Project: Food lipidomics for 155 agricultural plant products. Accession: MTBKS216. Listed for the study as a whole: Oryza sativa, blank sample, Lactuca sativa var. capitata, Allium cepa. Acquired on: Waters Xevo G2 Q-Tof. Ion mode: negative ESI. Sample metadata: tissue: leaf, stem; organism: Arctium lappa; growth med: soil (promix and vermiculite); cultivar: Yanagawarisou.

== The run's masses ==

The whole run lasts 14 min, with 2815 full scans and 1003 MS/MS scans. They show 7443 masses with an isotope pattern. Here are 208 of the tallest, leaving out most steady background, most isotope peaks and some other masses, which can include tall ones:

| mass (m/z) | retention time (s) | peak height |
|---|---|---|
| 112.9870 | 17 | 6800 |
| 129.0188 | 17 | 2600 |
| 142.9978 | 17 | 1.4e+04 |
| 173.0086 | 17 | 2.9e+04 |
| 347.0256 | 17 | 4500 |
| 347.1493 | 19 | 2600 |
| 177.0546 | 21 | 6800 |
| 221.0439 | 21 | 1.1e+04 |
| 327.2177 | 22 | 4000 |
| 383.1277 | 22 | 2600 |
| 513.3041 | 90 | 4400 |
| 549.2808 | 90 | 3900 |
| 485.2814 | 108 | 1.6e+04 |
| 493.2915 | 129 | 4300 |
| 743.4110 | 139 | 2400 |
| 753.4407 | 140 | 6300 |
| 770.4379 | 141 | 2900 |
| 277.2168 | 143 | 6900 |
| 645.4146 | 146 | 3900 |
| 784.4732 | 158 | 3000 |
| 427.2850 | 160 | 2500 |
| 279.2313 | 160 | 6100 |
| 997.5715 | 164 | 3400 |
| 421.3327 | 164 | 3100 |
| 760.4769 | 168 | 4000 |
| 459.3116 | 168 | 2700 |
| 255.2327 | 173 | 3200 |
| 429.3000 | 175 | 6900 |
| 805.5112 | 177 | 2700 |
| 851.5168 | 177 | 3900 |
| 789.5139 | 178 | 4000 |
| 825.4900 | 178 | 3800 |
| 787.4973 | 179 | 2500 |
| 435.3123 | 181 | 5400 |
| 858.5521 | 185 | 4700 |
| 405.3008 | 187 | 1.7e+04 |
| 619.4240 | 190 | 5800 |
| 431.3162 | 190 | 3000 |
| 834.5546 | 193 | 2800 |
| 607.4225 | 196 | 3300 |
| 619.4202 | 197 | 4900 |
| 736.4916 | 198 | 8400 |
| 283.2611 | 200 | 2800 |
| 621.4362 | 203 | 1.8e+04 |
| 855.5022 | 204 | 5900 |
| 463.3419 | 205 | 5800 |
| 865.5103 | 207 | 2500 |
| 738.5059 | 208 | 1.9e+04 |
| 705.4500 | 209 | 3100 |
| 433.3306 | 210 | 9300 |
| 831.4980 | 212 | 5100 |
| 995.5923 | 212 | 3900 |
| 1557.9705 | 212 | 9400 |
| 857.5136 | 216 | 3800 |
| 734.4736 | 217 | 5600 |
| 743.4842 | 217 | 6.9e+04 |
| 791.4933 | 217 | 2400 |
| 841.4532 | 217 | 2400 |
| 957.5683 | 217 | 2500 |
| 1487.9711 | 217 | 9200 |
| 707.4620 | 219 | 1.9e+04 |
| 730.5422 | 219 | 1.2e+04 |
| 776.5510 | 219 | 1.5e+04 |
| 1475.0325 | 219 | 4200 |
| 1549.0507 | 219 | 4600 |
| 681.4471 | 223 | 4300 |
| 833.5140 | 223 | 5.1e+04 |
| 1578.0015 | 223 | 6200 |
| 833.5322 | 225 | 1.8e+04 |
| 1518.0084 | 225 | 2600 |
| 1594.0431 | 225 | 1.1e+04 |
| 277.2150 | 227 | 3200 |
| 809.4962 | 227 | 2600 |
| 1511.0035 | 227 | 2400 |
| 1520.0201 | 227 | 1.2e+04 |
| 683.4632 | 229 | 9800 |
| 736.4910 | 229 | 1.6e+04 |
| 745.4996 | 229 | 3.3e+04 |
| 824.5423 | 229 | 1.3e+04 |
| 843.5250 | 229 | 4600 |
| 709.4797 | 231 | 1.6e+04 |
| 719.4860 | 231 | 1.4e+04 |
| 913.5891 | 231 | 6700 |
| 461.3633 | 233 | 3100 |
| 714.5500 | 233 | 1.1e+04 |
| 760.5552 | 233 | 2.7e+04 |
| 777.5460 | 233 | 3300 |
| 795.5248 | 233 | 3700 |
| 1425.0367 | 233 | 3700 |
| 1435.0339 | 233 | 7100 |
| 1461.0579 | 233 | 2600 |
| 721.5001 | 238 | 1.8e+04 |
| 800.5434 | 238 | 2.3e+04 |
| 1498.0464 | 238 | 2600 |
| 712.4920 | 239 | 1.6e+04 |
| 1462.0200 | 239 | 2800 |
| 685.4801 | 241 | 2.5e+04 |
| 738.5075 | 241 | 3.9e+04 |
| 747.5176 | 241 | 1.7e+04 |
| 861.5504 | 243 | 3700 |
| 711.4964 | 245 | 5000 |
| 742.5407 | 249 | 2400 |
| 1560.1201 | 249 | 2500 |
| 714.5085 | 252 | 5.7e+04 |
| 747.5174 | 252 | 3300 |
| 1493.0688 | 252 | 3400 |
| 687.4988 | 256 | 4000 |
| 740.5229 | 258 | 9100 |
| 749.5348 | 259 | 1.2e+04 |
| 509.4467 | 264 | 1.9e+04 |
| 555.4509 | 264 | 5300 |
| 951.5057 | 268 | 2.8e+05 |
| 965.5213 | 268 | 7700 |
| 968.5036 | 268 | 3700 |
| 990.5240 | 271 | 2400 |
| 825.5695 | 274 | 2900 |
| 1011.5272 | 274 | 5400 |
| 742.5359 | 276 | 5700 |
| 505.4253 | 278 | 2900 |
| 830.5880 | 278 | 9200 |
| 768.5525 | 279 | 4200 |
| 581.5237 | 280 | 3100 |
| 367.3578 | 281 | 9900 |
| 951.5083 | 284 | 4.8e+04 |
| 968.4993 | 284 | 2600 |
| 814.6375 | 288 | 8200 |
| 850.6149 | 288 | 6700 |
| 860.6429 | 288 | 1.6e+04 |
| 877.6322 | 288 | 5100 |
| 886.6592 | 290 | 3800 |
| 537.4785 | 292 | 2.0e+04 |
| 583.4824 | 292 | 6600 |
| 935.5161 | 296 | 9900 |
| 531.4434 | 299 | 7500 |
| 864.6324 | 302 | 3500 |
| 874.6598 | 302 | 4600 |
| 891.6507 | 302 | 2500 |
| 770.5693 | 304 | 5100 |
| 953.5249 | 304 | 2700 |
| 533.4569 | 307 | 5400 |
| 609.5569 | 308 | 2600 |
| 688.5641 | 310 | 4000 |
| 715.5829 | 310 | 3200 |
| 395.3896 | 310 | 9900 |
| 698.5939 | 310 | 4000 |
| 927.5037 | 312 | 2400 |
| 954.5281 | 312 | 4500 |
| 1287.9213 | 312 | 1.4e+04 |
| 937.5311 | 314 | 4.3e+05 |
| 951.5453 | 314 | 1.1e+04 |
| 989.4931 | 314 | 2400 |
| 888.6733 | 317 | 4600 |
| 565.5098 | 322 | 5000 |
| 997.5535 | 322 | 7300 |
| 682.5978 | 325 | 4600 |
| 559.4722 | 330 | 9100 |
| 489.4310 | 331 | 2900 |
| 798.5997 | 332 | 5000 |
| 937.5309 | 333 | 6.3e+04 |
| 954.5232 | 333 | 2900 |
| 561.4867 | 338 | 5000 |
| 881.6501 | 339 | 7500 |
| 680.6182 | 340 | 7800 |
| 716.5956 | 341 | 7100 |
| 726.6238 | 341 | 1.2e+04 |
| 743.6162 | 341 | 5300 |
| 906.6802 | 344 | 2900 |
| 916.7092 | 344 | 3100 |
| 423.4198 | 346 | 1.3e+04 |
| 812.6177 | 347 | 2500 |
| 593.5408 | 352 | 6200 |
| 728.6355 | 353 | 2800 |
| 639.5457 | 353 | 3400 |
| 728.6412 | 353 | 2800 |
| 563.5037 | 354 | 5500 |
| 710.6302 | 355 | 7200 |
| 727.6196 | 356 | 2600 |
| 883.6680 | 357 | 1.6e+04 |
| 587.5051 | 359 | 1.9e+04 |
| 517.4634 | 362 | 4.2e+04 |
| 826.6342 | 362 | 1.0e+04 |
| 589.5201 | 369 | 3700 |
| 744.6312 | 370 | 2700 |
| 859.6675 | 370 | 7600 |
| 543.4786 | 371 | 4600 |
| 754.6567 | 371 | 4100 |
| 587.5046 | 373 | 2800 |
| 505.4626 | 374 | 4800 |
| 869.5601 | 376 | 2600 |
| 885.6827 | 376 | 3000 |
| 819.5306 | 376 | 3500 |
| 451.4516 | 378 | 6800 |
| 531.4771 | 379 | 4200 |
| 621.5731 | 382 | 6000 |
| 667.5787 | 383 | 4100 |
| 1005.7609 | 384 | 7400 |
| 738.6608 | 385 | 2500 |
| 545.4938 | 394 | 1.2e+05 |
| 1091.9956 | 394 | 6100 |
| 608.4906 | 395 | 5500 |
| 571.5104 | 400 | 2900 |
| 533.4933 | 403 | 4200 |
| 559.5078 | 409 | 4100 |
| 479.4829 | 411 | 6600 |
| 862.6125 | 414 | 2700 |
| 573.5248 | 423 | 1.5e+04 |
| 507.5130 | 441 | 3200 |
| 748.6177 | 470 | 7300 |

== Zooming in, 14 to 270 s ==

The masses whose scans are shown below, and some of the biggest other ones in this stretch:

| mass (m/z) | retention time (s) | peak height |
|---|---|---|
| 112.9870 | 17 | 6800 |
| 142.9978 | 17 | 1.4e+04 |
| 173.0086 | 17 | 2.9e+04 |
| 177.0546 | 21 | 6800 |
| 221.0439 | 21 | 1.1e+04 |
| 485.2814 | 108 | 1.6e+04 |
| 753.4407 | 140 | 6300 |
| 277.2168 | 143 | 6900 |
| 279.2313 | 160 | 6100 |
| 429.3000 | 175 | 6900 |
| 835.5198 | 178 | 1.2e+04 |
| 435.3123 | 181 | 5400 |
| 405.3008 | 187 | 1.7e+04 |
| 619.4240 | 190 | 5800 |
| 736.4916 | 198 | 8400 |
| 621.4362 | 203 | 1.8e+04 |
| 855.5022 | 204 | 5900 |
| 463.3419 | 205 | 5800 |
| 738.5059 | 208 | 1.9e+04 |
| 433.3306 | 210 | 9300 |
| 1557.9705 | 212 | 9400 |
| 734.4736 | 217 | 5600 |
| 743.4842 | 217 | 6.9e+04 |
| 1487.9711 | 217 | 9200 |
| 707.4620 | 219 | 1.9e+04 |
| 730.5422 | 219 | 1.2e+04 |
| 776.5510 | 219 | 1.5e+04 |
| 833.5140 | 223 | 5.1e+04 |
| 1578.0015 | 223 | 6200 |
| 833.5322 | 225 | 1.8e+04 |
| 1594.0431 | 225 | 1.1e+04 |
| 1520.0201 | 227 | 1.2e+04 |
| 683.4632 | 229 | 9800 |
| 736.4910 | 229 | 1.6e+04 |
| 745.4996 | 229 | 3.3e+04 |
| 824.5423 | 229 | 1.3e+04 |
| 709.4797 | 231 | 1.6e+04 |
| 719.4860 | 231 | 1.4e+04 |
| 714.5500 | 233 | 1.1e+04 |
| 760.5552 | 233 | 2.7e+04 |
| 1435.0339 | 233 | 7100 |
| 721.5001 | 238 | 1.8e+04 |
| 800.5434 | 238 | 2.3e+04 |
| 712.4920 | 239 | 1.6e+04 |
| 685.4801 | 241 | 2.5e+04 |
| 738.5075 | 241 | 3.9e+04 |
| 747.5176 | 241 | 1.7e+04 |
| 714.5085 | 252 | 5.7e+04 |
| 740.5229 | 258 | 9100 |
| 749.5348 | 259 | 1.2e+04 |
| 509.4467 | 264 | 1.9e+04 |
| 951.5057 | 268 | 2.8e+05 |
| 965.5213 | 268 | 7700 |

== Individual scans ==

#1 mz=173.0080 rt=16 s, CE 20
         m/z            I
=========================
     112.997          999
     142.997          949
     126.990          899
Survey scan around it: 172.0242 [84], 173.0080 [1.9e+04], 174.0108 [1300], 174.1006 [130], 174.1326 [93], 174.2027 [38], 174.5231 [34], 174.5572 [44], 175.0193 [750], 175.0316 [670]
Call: Best ion formula, uncertain: C6H5O6-. A better scan would help confirm this. Some main peaks are unassigned, so the spectrum may be mixed.

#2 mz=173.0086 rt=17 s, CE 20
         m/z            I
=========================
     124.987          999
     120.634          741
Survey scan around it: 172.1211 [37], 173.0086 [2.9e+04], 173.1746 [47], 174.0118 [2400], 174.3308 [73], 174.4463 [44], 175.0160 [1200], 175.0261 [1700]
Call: Best ion formula, uncertain: C6H5O6-. A better scan would help confirm this.
Ranked candidates for C6H6O6 [M-H]-:
  Dehydroascorbic acid, O=C1OC(C(O)CO)C(=O)C1=O (8%)
  Aconitic acid, O=C(O)C=C(CC(=O)O)C(=O)O (3%)
  none of these (89%)

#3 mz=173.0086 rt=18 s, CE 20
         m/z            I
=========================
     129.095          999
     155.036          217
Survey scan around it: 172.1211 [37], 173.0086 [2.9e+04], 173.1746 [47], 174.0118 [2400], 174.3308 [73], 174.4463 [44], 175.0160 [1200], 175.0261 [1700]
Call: Best ion formula, uncertain: C6H5O6-. A better scan would help confirm this. Some main peaks are unassigned, so the spectrum may be mixed.

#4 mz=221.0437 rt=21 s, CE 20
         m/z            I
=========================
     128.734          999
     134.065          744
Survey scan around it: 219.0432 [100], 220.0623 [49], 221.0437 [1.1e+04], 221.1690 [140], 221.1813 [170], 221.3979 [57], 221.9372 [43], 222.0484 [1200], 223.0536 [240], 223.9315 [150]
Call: Best ion formula, uncertain: C11H9O5-. A better scan would help confirm this. Some main peaks are unassigned, so the spectrum may be mixed.

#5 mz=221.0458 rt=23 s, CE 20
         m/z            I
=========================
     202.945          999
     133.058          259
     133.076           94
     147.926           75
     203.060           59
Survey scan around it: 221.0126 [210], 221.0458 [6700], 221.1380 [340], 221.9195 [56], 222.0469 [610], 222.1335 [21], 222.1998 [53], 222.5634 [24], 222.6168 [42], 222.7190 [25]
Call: Best ion formula, uncertain: C11H9O5-. A better scan would help confirm this. Some main peaks are unassigned, so the spectrum may be mixed.

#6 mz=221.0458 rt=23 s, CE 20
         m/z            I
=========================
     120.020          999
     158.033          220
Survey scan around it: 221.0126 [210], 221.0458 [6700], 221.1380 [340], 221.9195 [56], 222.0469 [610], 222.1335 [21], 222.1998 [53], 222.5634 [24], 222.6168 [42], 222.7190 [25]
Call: Ion C11H9O5-, likely [M-H]- of C11H10O5; structure open. A better scan would help confirm this.
Ranked candidates for C11H10O5 [M-H]-:
  Sphagnum acid, O=C(O)C=C(CC(=O)O)c1ccc(O)cc1 (9%)
  Ochratoxin beta, CC1Cc2ccc(C(=O)O)c(O)c2C(=O)O1 (5%)
  2-[(4-hydroxyphenyl)methylidene]butanedioic acid, O=C(O)CC(=Cc1ccc(O)cc1)C(=O)O (4%)
  CC1Cc2c(C(=O)O)ccc(O)c2C(=O)O1 (4%)
  none of these (78%)

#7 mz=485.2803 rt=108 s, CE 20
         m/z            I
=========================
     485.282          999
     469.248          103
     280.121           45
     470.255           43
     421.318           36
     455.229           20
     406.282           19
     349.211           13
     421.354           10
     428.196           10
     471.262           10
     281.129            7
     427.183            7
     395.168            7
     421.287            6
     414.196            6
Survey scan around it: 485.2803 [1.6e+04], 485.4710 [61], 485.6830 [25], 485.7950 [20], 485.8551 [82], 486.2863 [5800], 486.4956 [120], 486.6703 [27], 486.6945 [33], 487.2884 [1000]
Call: Tentatively CC(C)(C)c1cc2c(c(C(C)(C)C)c1)OP(=O)(O)Oc1c(cc(C(C)(C)C)cc1C(C)(C)C)C2 (C29H43O4P, [M-H]-). A better scan would help confirm this.
Annotated peaks:
  281.129 C15H22O3P-
  469.248 C28H38O4P- (CH4 lost)
  471.262 C28H40O4P- (CH2 lost)
  485.282 C29H42O4P- (precursor)
Ranked candidates for C29H43O4P [M-H]-:
  CC(C)(C)c1cc2c(c(C(C)(C)C)c1)OP(=O)(O)Oc1c(cc(C(C)(C)C)cc1C(C)(C)C)C2 (58%)
  none of these (42%)

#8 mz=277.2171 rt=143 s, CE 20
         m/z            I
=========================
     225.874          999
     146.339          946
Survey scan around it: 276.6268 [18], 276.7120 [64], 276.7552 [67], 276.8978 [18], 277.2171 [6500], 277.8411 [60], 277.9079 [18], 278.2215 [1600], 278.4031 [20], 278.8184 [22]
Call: Best ion formula, uncertain: C18H29O2-. A better scan would help confirm this. Some main peaks are unassigned, so the spectrum may be mixed.

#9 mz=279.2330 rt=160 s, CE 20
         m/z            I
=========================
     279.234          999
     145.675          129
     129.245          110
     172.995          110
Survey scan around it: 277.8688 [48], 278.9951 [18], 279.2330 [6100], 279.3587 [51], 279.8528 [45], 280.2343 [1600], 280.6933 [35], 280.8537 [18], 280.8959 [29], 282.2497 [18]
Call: Ion formula C18H31O2-; adduct and structure open. A better scan would help confirm this.

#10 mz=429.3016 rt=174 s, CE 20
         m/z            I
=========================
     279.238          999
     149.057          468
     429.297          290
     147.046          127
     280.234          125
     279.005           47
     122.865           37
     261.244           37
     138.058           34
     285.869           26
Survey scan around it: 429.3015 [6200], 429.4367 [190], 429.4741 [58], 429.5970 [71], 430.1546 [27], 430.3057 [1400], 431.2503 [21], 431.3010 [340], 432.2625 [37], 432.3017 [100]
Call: Best ion formula, uncertain: C27H41O4-. A better scan would help confirm this. Some main peaks are unassigned, so the spectrum may be mixed.

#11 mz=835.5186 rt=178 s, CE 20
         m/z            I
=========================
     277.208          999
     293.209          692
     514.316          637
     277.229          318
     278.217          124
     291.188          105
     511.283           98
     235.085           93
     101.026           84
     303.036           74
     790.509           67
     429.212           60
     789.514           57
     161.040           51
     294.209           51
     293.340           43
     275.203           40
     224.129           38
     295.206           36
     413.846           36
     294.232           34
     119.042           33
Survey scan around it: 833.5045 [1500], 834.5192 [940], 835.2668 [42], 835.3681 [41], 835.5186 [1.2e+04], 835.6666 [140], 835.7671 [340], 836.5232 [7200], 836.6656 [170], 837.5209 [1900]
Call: Best ion formula, uncertain: C46H76O11P-. A better scan would help confirm this.
Annotated peaks:
  511.283 C27H44O7P-

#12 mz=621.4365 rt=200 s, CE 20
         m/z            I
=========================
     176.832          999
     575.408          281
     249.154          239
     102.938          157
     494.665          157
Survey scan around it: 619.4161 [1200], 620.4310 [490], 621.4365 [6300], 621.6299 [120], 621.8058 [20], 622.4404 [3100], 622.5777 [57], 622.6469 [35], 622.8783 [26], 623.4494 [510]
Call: Best ion formula, uncertain: C36H61O8-. A better scan would help confirm this. Some main peaks are unassigned, so the spectrum may be mixed.

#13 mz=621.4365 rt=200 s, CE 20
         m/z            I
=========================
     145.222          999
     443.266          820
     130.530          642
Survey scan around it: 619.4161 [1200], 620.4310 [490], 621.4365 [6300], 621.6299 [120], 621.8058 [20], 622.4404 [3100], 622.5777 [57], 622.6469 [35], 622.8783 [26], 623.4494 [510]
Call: Best ion formula, uncertain: C36H61O8-. A better scan would help confirm this. Some main peaks are unassigned, so the spectrum may be mixed.

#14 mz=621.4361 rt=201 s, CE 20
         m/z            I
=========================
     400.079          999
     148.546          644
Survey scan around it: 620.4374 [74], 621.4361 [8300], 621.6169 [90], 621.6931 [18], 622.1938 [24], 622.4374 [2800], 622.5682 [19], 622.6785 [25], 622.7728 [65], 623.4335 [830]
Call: Best ion formula, uncertain: C36H61O8-. A better scan would help confirm this. Some main peaks are unassigned, so the spectrum may be mixed.

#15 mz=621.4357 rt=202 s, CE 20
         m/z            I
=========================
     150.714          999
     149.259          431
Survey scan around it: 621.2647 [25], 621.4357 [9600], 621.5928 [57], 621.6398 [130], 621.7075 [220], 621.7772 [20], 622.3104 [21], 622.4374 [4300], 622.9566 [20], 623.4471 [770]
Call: Best ion formula, uncertain: C36H61O8-. A better scan would help confirm this. Some main peaks are unassigned, so the spectrum may be mixed.

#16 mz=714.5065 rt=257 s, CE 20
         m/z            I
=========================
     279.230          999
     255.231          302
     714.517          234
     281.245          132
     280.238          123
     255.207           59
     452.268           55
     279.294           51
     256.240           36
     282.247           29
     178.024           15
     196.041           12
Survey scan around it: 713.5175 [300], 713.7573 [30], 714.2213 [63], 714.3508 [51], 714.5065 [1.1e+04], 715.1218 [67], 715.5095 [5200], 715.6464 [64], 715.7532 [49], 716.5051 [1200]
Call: Ion C39H73NO8P-, likely [M-H]- of C39H74NO8P; structure open. Likely class: Glycerophospholipids.
Annotated peaks:
  255.231 C16H31O2-
  279.230 C18H31O2-

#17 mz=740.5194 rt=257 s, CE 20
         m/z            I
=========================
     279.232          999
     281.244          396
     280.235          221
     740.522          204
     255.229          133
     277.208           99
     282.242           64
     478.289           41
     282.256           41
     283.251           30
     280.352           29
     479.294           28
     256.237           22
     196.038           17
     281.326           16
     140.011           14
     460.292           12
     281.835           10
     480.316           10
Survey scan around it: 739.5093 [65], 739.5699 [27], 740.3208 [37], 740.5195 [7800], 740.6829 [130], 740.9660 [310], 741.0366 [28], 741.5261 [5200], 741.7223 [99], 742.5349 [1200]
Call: Ion C41H75NO8P-, likely [M-H]- of C41H76NO8P; structure open.
Annotated peaks:
  279.232 C18H31O2-
  282.242 C17H32NO2-
  740.522 C41H75NO8P- (precursor)

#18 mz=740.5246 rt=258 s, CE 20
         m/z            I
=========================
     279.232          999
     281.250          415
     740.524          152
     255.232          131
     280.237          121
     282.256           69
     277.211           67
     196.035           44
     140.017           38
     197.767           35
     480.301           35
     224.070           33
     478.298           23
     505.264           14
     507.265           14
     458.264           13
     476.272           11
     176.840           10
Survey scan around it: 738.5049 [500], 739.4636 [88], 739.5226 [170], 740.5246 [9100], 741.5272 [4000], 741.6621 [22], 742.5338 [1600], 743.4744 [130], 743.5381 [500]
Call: Level 3: PE 18:1_18:2 | C41H76NO8P | [M-H]-.
Annotated peaks:
  255.232 C16H31O2-
  279.232 C18H31O2-
  281.250 C18H33O2-
  740.524 C41H75NO8P- (precursor)

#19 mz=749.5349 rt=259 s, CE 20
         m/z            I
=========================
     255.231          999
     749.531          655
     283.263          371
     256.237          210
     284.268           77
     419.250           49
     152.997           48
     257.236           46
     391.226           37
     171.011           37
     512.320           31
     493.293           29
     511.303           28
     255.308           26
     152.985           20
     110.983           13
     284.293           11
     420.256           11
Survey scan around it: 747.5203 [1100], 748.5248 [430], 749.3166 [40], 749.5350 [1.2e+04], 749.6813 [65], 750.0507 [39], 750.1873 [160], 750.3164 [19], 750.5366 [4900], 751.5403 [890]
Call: Ion C40H78O10P-, likely [M-H]- of C40H79O10P; structure open. Likely class: Glycerophospholipids.
Annotated peaks:
  255.231 C16H31O2-
  283.263 C18H35O2-
  749.531 C40H78O10P- (precursor)

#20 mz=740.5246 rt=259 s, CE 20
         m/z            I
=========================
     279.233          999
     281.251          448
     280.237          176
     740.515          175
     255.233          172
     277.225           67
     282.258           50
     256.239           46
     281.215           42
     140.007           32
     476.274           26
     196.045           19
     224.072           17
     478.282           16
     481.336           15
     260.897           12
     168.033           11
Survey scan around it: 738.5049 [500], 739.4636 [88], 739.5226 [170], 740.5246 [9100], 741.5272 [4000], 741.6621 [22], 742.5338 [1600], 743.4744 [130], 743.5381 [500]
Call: Ion C41H75NO8P-, likely [M-H]- of C41H76NO8P; structure open. Likely class: Glycerophospholipids.
Annotated peaks:
  255.233 C16H31O2-
  279.233 C18H31O2-
  740.515 C41H75NO8P- (precursor)

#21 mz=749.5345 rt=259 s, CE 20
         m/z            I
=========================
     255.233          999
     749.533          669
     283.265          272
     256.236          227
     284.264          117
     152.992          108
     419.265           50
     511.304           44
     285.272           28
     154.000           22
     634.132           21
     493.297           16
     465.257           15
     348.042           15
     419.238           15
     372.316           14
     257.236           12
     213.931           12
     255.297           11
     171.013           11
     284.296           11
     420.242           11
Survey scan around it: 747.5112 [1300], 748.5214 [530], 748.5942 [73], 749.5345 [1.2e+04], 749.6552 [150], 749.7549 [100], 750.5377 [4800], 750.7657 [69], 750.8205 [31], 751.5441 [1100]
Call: Ion C40H78O10P-, likely [M-H]- of C40H79O10P; structure open. Likely class: Glycerophospholipids.
Annotated peaks:
  255.233 C16H31O2-
  283.265 C18H35O2-
  511.304 C24H48O9P-
  749.533 C40H78O10P- (precursor)

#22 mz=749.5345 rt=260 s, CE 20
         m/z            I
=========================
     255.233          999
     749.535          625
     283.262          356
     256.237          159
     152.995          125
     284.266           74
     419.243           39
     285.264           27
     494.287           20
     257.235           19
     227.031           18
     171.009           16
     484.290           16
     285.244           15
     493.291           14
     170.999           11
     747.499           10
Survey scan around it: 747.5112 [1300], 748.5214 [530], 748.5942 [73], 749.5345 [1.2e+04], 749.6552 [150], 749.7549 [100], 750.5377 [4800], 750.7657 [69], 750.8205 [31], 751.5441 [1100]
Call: Level 3: PG 16:0_18:0 | C40H79O10P | [M-H]-. Branching and the place of the chain on the backbone are not determined.
Annotated peaks:
  152.995 C3H6O5P-
  255.233 C16H31O2-
  283.262 C18H35O2-
  749.535 C40H78O10P- (precursor)

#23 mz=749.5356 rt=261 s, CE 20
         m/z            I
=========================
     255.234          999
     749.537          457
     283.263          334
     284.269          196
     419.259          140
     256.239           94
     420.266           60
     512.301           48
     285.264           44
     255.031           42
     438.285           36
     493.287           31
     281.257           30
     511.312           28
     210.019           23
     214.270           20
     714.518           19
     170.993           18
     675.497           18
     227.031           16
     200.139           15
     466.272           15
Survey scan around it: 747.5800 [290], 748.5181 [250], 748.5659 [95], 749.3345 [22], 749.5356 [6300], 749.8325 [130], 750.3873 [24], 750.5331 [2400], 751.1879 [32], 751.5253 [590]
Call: Ion C40H78O10P-, likely [M-H]- of C40H79O10P; structure open. Likely class: Glycerophospholipids.
Annotated peaks:
  255.234 C16H31O2-
  283.263 C18H35O2-
  419.259 C21H40O6P-
  749.537 C40H78O10P- (precursor)

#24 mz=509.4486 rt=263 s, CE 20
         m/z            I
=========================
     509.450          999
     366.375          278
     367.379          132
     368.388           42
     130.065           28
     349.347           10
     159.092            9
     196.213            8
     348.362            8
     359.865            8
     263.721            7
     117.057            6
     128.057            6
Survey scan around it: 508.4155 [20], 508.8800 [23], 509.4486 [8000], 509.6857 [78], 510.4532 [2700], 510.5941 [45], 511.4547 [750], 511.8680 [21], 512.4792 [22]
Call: [M-H]- of C34H58N2O; probably tryptamine-C24:0, CCCCCCCCCCCCCCCCCCCCCCCC(=O)NCCc1c[nH]c2ccccc12 or a near isomer. Likely class: Indoles and derivatives.
Annotated peaks:
  366.375 C24H48NO-
  368.388 C24H50NO-
  509.450 C34H57N2O- (precursor)

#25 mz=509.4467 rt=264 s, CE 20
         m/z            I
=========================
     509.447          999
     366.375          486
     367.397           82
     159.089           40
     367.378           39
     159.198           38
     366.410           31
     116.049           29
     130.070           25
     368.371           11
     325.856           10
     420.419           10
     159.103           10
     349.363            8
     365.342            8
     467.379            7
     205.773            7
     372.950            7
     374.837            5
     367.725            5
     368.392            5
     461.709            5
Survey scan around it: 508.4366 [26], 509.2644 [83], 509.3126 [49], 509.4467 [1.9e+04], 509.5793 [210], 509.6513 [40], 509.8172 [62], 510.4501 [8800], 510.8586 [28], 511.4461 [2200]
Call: Tentatively tryptamine-C24:0, CCCCCCCCCCCCCCCCCCCCCCCC(=O)NCCc1c[nH]c2ccccc12 or a related isomer (C34H58N2O, [M-H]-). Likely class: Indoles and derivatives. A better scan would help confirm this.
Annotated peaks:
  366.375 C24H48NO-
  366.410 C25H52N-
  509.447 C34H57N2O- (precursor)

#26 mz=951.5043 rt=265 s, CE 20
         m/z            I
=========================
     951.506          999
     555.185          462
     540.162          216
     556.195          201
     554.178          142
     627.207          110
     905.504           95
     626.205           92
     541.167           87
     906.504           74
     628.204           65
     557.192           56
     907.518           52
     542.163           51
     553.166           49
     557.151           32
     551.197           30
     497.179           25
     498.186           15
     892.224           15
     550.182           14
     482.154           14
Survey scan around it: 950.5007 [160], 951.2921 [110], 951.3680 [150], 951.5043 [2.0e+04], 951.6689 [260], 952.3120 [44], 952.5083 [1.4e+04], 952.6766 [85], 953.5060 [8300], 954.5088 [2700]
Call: Losses from the precursor: CO2 to 907.518, CH2O2 to 905.504.

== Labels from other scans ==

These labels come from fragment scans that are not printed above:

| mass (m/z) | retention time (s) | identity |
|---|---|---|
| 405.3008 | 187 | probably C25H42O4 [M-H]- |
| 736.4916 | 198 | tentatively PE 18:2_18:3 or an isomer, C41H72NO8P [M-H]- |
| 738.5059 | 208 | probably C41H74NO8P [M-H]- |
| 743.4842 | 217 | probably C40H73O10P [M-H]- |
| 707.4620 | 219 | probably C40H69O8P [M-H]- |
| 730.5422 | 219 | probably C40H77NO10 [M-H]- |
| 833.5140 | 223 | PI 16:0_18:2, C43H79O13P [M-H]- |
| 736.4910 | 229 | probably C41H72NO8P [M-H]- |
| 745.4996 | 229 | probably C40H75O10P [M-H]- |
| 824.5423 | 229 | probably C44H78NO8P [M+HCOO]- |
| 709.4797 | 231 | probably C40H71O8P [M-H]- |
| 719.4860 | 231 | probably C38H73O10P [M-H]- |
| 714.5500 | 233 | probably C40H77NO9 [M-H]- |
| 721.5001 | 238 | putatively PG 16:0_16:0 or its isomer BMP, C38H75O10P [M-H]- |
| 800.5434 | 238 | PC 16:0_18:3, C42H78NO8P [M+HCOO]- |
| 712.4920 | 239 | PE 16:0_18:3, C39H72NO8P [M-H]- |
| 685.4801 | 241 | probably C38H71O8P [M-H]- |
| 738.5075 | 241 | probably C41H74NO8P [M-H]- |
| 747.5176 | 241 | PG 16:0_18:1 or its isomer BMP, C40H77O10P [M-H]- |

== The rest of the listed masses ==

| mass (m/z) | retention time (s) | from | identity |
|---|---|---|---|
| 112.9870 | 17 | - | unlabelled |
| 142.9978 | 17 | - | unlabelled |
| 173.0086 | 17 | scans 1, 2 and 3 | tentatively C6H5O6- (the spectrum may be mixed) |
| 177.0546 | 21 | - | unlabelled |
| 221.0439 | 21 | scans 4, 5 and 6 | probably C11H10O5 [M-H]- |
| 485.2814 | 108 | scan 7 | tentatively CC(C)(C)c1cc2c(c(C(C)(C)C)c1)OP(=O)(O)Oc1c(cc(C(C)(C)C)cc1C(C)(C)C)C2, C29H43O4P [M-H]-, usually a lab contaminant |
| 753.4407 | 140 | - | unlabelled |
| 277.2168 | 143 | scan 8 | tentatively C18H29O2- (the spectrum may be mixed) |
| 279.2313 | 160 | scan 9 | probably C18H31O2- |
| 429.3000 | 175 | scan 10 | tentatively C27H41O4- (the spectrum may be mixed) |
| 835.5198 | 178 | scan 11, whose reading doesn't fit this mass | unlabelled |
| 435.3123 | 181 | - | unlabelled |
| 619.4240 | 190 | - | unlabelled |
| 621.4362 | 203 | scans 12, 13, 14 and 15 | tentatively C36H61O8- (the spectrum may be mixed) |
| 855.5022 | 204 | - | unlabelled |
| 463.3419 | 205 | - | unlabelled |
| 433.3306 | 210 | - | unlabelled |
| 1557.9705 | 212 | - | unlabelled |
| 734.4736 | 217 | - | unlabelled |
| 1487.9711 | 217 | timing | probably [2M-H]- of the molecule that gives 743.4842 (C40H73O10P) |
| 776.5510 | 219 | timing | probably [M+HCOO]- of the molecule that gives 730.5422 (C40H77NO10) |
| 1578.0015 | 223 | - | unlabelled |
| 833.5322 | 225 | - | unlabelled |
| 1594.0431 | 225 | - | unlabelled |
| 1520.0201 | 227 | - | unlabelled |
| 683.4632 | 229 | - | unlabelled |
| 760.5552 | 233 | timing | probably [M+HCOO]- of the molecule that gives 714.5500 (C40H77NO9) |
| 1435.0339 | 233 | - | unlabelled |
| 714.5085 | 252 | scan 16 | probably C39H74NO8P [M-H]- |
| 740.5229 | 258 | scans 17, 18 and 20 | PE 18:1_18:2, C41H76NO8P [M-H]- |
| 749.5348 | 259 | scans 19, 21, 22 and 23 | PG 16:0_18:0 or its isomer BMP, C40H79O10P [M-H]- |
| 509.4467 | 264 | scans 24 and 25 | likely tryptamine-C24:0 or an isomer, C34H58N2O [M-H]- |
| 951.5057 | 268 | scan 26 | unlabelled |
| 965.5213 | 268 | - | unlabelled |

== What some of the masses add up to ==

- At 217 s, 2 masses probably come from one molecule, C40H73O10P: 743.4842 [M-H]- and 1487.9711 [2M-H]-.
- At 219 s, 2 masses probably come from one molecule, C40H77NO10: 730.5422 [M-H]- and 776.5510 [M+HCOO]-.
- At 233 s, 2 masses probably come from one molecule, C40H77NO9: 714.5500 [M-H]- and 760.5552 [M+HCOO]-.